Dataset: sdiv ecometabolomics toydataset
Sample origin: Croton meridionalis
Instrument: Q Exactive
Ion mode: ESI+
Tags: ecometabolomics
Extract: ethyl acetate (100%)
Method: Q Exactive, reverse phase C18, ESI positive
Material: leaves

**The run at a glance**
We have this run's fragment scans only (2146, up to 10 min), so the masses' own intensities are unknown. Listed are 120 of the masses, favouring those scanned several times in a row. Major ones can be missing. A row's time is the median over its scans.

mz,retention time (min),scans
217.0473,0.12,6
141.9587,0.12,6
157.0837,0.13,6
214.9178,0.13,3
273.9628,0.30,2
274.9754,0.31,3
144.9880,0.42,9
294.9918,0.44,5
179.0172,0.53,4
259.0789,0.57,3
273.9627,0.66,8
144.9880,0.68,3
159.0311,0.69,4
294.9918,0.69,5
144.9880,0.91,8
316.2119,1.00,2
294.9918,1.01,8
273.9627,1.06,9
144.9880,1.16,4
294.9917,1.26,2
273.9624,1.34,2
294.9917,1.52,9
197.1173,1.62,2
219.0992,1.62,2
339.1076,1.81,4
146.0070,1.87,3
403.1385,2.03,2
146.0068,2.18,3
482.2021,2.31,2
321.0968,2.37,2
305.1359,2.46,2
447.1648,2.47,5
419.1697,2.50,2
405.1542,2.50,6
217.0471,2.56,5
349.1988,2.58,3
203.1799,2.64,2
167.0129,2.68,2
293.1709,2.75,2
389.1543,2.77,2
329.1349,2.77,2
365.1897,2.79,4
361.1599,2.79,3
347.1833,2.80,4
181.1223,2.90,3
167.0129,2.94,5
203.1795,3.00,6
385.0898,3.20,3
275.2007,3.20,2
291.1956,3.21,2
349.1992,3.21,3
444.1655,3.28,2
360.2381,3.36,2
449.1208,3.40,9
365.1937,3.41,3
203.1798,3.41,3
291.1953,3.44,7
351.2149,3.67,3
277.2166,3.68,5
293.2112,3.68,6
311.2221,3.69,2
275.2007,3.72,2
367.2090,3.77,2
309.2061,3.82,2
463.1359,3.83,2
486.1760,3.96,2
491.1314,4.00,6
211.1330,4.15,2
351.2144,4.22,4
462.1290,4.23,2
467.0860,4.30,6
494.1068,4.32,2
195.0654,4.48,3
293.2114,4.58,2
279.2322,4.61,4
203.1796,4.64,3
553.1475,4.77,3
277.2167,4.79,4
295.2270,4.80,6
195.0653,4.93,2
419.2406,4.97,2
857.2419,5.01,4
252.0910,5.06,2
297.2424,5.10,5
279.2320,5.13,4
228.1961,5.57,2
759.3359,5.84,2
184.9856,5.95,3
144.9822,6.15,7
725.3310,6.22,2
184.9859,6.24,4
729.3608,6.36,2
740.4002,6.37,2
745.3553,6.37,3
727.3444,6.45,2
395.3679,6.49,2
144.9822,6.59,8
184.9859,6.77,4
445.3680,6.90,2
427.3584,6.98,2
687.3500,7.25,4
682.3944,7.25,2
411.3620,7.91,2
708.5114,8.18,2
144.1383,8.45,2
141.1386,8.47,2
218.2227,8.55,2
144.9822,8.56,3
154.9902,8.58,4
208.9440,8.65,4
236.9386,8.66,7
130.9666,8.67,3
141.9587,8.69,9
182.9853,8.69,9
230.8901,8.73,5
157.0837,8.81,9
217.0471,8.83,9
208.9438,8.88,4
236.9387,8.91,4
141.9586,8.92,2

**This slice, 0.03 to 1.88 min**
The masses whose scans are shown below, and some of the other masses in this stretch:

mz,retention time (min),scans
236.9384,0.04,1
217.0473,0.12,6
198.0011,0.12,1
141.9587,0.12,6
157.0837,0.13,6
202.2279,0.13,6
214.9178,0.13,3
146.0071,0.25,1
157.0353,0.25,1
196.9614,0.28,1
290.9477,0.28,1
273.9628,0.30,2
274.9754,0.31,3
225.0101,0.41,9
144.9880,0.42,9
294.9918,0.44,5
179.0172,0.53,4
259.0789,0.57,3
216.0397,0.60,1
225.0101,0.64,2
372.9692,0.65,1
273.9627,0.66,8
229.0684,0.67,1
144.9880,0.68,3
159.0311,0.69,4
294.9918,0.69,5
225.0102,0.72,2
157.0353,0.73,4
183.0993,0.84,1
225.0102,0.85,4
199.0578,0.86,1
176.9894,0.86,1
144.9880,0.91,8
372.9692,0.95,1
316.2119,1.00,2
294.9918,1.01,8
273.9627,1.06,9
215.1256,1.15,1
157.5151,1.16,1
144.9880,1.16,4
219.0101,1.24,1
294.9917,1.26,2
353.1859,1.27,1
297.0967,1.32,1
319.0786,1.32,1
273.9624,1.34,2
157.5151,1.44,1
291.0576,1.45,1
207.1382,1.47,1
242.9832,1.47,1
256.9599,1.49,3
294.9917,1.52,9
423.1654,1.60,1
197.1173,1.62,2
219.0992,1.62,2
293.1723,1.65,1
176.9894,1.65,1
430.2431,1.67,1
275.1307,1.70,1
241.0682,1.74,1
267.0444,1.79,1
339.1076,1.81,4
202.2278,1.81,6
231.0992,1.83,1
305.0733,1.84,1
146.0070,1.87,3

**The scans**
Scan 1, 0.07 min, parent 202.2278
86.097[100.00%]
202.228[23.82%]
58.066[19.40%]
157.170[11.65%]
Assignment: Fragments: 157.170 C9H21N2+, 86.097 C5H12N+, 58.066 C3H8N+. The ion is C11H28N3+. Estimated probability 1.00. Class: Organonitrogen compounds.
Ranked candidates for C11H27N3 [M+H]+: 2,6,10-Trimethyl-2,6,10-triazaundecane, CN(C)CCCN(C)CCCN(C)C 37%; none of these 63%

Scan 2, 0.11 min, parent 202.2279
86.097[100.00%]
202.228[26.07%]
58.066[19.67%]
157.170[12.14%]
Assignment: The ion is C11H28N3+. Estimated probability 1.00. Class: Organonitrogen compounds.
Ranked candidates for C11H27N3 [M+H]+: 2,6,10-Trimethyl-2,6,10-triazaundecane, CN(C)CCCN(C)CCCN(C)C 37%; none of these 63%

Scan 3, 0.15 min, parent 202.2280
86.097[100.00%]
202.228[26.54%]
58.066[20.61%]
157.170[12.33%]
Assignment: Assigned ions: 157.170 C9H21N2+, 86.097 C5H12N+, 58.066 C3H8N+. The ion is C11H28N3+. Estimated probability 1.00. Class: Organonitrogen compounds.
Ranked candidates for C11H27N3 [M+H]+: 2,6,10-Trimethyl-2,6,10-triazaundecane, CN(C)CCCN(C)CCCN(C)C 37%; none of these 63%

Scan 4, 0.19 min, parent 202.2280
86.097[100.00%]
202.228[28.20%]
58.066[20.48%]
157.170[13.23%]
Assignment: Peaks explained: 86.097 C5H12N+, 58.066 C3H8N+. The ion is C11H28N3+. Estimated probability 1.00. Class: Organonitrogen compounds.
Ranked candidates for C11H27N3 [M+H]+: 2,6,10-Trimethyl-2,6,10-triazaundecane, CN(C)CCCN(C)CCCN(C)C 37%; none of these 63%

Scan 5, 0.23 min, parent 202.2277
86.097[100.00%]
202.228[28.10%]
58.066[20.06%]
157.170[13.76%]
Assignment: Assigned product ions: 86.097 C5H12N+, 58.066 C3H8N+. The ion is C11H28N3+. Estimated probability 1.00. Class: Organonitrogen compounds.
Ranked candidates for C11H27N3 [M+H]+: 2,6,10-Trimethyl-2,6,10-triazaundecane, CN(C)CCCN(C)CCCN(C)C 37%; none of these 63%

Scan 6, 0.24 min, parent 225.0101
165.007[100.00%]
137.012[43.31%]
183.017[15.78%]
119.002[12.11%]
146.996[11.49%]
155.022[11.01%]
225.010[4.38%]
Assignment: Fragments: 165.007 C5H6KN2O2+, 146.996 C5H4KN2O+, 137.012 C4H6KN2O+, 119.002 C4H4KN2+. Best ion formula, uncertain: C7H10KN2O2S+. Estimated probability 0.85.

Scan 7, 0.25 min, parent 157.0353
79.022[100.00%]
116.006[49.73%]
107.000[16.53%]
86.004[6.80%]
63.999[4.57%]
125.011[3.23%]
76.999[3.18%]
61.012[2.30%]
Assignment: The ion is C4H13O2S2+. Estimated probability 0.99.

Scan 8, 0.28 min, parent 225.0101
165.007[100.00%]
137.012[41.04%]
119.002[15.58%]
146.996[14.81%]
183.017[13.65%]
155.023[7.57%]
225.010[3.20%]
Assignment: Assigned ions: 165.007 C5H6KN2O2+, 137.012 C4H6KN2O+, 119.002 C4H4KN2+. Best ion formula, uncertain: C7H10KN2O2S+. Estimated probability 0.85.

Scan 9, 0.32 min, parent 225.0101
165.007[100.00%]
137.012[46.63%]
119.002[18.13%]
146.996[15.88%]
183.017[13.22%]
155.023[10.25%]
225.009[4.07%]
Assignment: Assigned ions: 165.007 C5H6KN2O2+, 137.012 C4H6KN2O+. Best ion formula, uncertain: C7H10KN2O2S+. Estimated probability 0.85.

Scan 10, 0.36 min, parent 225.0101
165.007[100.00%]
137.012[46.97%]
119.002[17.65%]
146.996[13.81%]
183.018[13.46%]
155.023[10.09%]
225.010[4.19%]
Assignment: Peaks explained: 165.007 C5H6KN2O2+, 155.023 C4H8KN2O2+, 146.996 C5H4KN2O+, 137.012 C4H6KN2O+, 119.002 C4H4KN2+. Best ion formula, uncertain: C7H10KN2O2S+. Estimated probability 0.85.

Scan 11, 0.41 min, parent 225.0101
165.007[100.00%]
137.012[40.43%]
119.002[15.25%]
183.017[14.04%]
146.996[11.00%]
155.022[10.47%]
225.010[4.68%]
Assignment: Peaks explained: 165.007 C5H6KN2O2+, 137.012 C4H6KN2O+, 119.002 C4H4KN2+. Best ion formula, uncertain: C7H10KN2O2S+. Estimated probability 0.85.

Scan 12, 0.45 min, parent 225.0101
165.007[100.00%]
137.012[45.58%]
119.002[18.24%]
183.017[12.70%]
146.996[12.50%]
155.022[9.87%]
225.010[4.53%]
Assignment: Fragment formulas: 165.007 C5H6KN2O2+, 146.996 C5H4KN2O+, 137.012 C4H6KN2O+, 119.002 C4H4KN2+. Best ion formula, uncertain: C7H10KN2O2S+. Estimated probability 0.85.

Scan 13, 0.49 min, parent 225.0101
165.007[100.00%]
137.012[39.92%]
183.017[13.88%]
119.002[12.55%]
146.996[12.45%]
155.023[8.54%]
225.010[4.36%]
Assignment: Peaks explained: 165.007 C5H6KN2O2+, 137.012 C4H6KN2O+, 119.002 C4H4KN2+. Best ion formula, uncertain: C7H10KN2O2S+. Estimated probability 0.85.

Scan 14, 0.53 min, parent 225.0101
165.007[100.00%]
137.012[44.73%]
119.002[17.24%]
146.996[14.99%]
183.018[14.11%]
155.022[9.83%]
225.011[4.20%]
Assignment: Fragments: 165.007 C5H6KN2O2+, 146.996 C5H4KN2O+, 137.012 C4H6KN2O+, 119.002 C4H4KN2+. Best ion formula, uncertain: C7H10KN2O2S+. Estimated probability 0.85.

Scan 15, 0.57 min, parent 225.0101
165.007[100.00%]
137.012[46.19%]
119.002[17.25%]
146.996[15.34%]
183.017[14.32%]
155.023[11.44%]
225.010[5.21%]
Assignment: Fragments: 165.007 C5H6KN2O2+, 137.012 C4H6KN2O+. Best ion formula, uncertain: C7H10KN2O2S+. Estimated probability 0.85.

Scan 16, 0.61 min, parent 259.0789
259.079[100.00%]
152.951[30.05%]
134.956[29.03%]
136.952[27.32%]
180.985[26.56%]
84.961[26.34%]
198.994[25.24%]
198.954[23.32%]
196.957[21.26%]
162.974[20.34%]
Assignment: Likely inorganic or metal-containing ion. Estimated probability 0.80.

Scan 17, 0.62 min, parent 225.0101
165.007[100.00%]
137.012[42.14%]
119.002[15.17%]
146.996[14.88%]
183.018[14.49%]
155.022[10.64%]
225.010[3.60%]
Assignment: Assigned ions: 165.007 C5H6KN2O2+, 155.022 C4H8KN2O2+, 146.996 C5H4KN2O+, 137.012 C4H6KN2O+, 119.002 C4H4KN2+. Best ion formula, uncertain: C7H10KN2O2S+. Estimated probability 0.85.

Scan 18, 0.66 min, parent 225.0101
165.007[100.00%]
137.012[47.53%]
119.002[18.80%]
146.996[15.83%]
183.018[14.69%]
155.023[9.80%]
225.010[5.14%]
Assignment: Assigned product ions: 165.007 C5H6KN2O2+, 137.012 C4H6KN2O+. Best ion formula, uncertain: C7H10KN2O2S+. Estimated probability 0.85.

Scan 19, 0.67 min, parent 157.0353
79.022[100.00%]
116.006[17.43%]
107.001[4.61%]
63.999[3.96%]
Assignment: The ion is C4H13O2S2+. Estimated probability 0.99.

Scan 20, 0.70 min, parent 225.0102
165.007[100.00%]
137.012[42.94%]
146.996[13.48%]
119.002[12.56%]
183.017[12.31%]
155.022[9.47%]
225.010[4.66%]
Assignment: Assigned ions: 165.007 C5H6KN2O2+, 137.012 C4H6KN2O+. Best ion formula, uncertain: C7H10KN2O2S+. Estimated probability 0.85.

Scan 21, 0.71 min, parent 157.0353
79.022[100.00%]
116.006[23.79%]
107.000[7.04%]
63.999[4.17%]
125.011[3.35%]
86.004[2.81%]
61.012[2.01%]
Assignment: The ion is C4H13O2S2+. Estimated probability 0.99.

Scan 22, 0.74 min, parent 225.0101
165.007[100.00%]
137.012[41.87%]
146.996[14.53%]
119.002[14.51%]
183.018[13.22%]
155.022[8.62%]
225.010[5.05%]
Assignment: Fragment formulas: 165.007 C5H6KN2O2+, 137.012 C4H6KN2O+. Best ion formula, uncertain: C7H10KN2O2S+. Estimated probability 0.85.

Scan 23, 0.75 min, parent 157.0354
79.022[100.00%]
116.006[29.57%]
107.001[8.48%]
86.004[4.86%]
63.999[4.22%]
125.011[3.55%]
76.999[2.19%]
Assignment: The ion is C4H13O2S2+. Estimated probability 0.99.

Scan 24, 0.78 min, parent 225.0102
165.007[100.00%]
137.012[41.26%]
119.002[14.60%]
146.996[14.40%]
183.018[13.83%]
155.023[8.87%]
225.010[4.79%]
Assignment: Peaks explained: 165.007 C5H6KN2O2+, 137.012 C4H6KN2O+, 119.002 C4H4KN2+. Best ion formula, uncertain: C7H10KN2O2S+. Estimated probability 0.85.

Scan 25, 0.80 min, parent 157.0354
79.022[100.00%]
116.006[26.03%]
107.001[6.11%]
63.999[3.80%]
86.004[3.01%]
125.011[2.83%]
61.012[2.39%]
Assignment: The ion is C4H13O2S2+. Estimated probability 0.99.

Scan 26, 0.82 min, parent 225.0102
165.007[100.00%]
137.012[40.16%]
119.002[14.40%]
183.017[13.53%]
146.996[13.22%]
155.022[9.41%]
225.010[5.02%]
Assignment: Assigned product ions: 165.007 C5H6KN2O2+, 137.012 C4H6KN2O+, 119.002 C4H4KN2+. Best ion formula, uncertain: C7H10KN2O2S+. Estimated probability 0.85.

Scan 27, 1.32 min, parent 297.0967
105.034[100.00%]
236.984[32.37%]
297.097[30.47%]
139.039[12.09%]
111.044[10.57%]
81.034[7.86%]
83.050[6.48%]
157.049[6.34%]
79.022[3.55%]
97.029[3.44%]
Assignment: Assigned ions: 157.049 C7H9O4+, 139.039 C7H7O3+, 111.044 C6H7O2+, 105.034 C7H5O+, 83.050 C5H7O+, 81.034 C5H5O+. Ion C14H17O7+, likely [M+H]+ of C14H16O7; structure open. Estimated probability 0.93.
Ranked candidates for C14H16O7 [M+H]+: 3-benzoyloxy-1,4,5-trihydroxycyclohexane-1-carboxylic acid, O=C(OC1CC(O)(C(=O)O)CC(O)C1O)c1ccccc1 (in silico) 10%; (1,2,3,4-tetrahydroxy-5-oxocyclohexyl)methyl benzoate, O=C(OCC1(O)CC(=O)C(O)C(O)C1O)c1ccccc1 4%; none of these 86%

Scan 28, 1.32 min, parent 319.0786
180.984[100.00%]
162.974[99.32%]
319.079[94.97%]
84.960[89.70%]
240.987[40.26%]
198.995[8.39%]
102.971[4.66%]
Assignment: Appears at about the same time as scan 27, and the two masses fit one molecule, C14H16O7, as [M+H]+ there and [M+Na]+ here. The ion is then C14H16NaO7+.

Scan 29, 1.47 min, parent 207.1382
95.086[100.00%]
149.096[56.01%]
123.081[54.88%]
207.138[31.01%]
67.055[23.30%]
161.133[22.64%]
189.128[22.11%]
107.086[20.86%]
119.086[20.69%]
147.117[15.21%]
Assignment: Assigned ions: 189.128 C13H17O+, 161.133 C12H17+, 149.096 C10H13O+, 123.081 C8H11O+, 95.086 C7H11+, 67.055 C5H7+. The ion is C13H19O2+. Estimated probability 1.00.
Ranked candidates for C13H18O2 [M+H]+: 4-Oxo-b-ionone, CC(=O)C=CC1=C(C)C(=O)CCC1(C)C 8%; 3,5,5-trimethyl-4-[(E)-3-oxobut-1-enyl]cyclohex-2-en-1-one, CC(=O)C=CC1C(C)=CC(=O)CC1(C)C 5%; none of these 87%

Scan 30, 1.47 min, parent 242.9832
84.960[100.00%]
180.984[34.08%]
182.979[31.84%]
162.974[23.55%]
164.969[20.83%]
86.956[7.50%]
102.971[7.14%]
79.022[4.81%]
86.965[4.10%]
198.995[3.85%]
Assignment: Likely inorganic or metal-containing ion. Estimated probability 0.80.

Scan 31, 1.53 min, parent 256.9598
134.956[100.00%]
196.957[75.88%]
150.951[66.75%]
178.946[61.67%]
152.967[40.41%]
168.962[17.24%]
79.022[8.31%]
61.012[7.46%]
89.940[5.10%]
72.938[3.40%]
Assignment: Likely inorganic or metal-containing ion. Estimated probability 0.80.

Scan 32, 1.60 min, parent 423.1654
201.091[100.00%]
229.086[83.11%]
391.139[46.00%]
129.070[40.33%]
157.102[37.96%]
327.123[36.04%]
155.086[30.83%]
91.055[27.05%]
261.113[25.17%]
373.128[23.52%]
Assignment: The ion is C21H27O9+. Estimated probability 0.98.

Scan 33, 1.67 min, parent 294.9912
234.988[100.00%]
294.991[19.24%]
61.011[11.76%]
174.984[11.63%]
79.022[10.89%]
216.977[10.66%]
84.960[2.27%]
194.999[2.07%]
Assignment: Likely inorganic or metal-containing ion. Estimated probability 0.80.

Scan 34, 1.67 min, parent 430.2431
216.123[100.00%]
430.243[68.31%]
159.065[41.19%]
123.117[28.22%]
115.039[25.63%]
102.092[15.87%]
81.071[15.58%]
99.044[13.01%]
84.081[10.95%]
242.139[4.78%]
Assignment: Assigned product ions: 216.123 C10H18NO4+, 159.065 C7H11O4+, 123.117 C9H15+. [M+H]+ of C21H35NO8, probably COC(=O)CCC(=O)OCCN1C(C)(C)CC(OC(=O)CCC(=O)OC)CC1(C)C. Estimated probability 0.78. Class: Carboxylic acids and derivatives.
Ranked candidates for C21H35NO8 [M+H]+: COC(=O)CCC(=O)OCCN1C(C)(C)CC(OC(=O)CCC(=O)OC)CC1(C)C 78%; none of these 22%

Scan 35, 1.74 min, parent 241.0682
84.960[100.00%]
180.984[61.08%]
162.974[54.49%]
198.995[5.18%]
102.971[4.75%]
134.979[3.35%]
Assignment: Likely inorganic or metal-containing ion. Estimated probability 0.80.

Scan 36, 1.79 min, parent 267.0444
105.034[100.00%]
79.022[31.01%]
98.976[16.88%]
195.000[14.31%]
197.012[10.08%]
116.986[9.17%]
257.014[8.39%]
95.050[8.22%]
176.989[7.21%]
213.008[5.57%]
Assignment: Fragments with one fitting formula: 95.050 C6H7O+. Formula candidates: C11H11N2O4S+, score 0.21. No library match.

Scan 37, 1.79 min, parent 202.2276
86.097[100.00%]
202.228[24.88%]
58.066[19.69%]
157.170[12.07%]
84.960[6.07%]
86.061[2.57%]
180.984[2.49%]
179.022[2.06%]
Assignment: Fragment formulas: 157.170 C9H21N2+, 86.097 C5H12N+, 58.066 C3H8N+. The ion is C11H28N3+. Estimated probability 1.00. Class: Organonitrogen compounds.
Ranked candidates for C11H27N3 [M+H]+: 2,6,10-Trimethyl-2,6,10-triazaundecane, CN(C)CCCN(C)CCCN(C)C 51%; none of these 49%

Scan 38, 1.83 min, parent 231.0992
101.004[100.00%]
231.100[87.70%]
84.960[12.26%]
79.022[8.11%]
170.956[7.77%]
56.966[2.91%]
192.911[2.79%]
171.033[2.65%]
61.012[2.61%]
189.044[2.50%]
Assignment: The ion is C12H16NaO3+. Another ion of the same compound would help confirm this. Some main peaks are unassigned, so the spectrum may be mixed.

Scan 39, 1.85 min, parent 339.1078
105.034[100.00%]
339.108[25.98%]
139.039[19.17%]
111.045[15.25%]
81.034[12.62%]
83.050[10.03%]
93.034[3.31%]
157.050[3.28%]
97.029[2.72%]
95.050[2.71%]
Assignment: Fragments: 139.039 C7H7O3+, 105.034 C7H5O+. Best ion formula, uncertain: C16H19O8+. Estimated probability 0.79.

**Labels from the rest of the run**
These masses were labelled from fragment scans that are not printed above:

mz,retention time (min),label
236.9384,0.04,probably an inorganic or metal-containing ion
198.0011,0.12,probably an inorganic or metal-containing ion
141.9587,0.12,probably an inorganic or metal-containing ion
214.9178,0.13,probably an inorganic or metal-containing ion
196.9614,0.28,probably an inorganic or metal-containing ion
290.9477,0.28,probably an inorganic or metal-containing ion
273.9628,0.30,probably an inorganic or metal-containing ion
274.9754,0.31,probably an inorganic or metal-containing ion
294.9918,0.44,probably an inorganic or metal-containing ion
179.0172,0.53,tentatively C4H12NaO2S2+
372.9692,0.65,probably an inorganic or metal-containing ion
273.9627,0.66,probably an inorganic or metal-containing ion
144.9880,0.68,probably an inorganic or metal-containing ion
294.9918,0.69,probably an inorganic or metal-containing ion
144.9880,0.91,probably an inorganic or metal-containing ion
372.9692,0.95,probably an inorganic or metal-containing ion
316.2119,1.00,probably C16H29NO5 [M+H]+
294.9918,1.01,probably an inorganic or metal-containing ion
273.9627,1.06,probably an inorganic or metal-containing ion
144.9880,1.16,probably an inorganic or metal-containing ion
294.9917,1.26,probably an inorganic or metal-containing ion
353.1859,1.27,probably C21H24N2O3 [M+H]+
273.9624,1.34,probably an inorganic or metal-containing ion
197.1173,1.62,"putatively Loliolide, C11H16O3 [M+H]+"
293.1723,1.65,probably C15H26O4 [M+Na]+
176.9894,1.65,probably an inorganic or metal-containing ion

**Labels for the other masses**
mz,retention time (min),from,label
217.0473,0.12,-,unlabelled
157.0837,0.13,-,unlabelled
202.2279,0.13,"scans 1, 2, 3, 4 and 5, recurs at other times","C11H28N3+ (perhaps background, or a peak's tail)"
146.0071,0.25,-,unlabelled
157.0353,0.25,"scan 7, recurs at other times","C4H13O2S2+ (perhaps background, or a peak's tail)"
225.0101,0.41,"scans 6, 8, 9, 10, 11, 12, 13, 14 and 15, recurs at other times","tentatively C7H10KN2O2S+ (perhaps background, or a peak's tail)"
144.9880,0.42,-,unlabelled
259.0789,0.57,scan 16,probably an inorganic or metal-containing ion
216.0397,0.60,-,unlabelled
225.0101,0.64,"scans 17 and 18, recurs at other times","tentatively C7H10KN2O2S+ (perhaps background, or a peak's tail)"
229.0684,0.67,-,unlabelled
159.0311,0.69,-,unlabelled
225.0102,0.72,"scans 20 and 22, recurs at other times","tentatively C7H10KN2O2S+ (perhaps background, or a peak's tail)"
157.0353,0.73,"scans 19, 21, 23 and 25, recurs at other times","C4H13O2S2+ (perhaps background, or a peak's tail)"
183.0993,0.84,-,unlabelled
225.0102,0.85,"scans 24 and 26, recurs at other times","tentatively C7H10KN2O2S+ (perhaps background, or a peak's tail)"
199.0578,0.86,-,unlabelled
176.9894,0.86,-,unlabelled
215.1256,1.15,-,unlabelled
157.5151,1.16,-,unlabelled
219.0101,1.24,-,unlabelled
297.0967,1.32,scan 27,probably C14H16O7 [M+H]+
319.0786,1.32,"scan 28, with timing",probably [M+Na]+ of the molecule that gives 297.0967 (C14H16O7)
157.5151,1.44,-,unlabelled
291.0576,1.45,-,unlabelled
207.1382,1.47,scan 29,C13H19O2+
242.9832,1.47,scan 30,probably an inorganic or metal-containing ion
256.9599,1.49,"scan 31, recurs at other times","probably an inorganic or metal-containing ion (perhaps background, or a peak's tail)"
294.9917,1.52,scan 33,probably an inorganic or metal-containing ion
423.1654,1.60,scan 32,C21H27O9+
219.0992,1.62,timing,probably [M+Na]+ of the molecule that gives 197.1173 (putatively Loliolide)
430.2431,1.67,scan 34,"likely COC(=O)CCC(=O)OCCN1C(C)(C)CC(OC(=O)CCC(=O)OC)CC1(C)C, C21H35NO8 [M+H]+, usually a lab contaminant"
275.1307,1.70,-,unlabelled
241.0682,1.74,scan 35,probably an inorganic or metal-containing ion
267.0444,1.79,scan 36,unlabelled
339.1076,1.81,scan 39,tentatively C16H19O8+
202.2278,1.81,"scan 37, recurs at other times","C11H28N3+ (perhaps background, or a peak's tail)"
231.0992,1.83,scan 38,probably C12H16NaO3+ (the spectrum may be mixed)
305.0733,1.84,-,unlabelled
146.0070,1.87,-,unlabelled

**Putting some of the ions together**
- At 1.32 min, 2 masses probably come from one molecule, C14H16O7: 297.0967 [M+H]+ and 319.0786 [M+Na]+.
- At 1.62 min, 2 masses probably come from one molecule, putatively Loliolide (C11H16O3): 197.1173 [M+H]+ and 219.0992 [M+Na]+.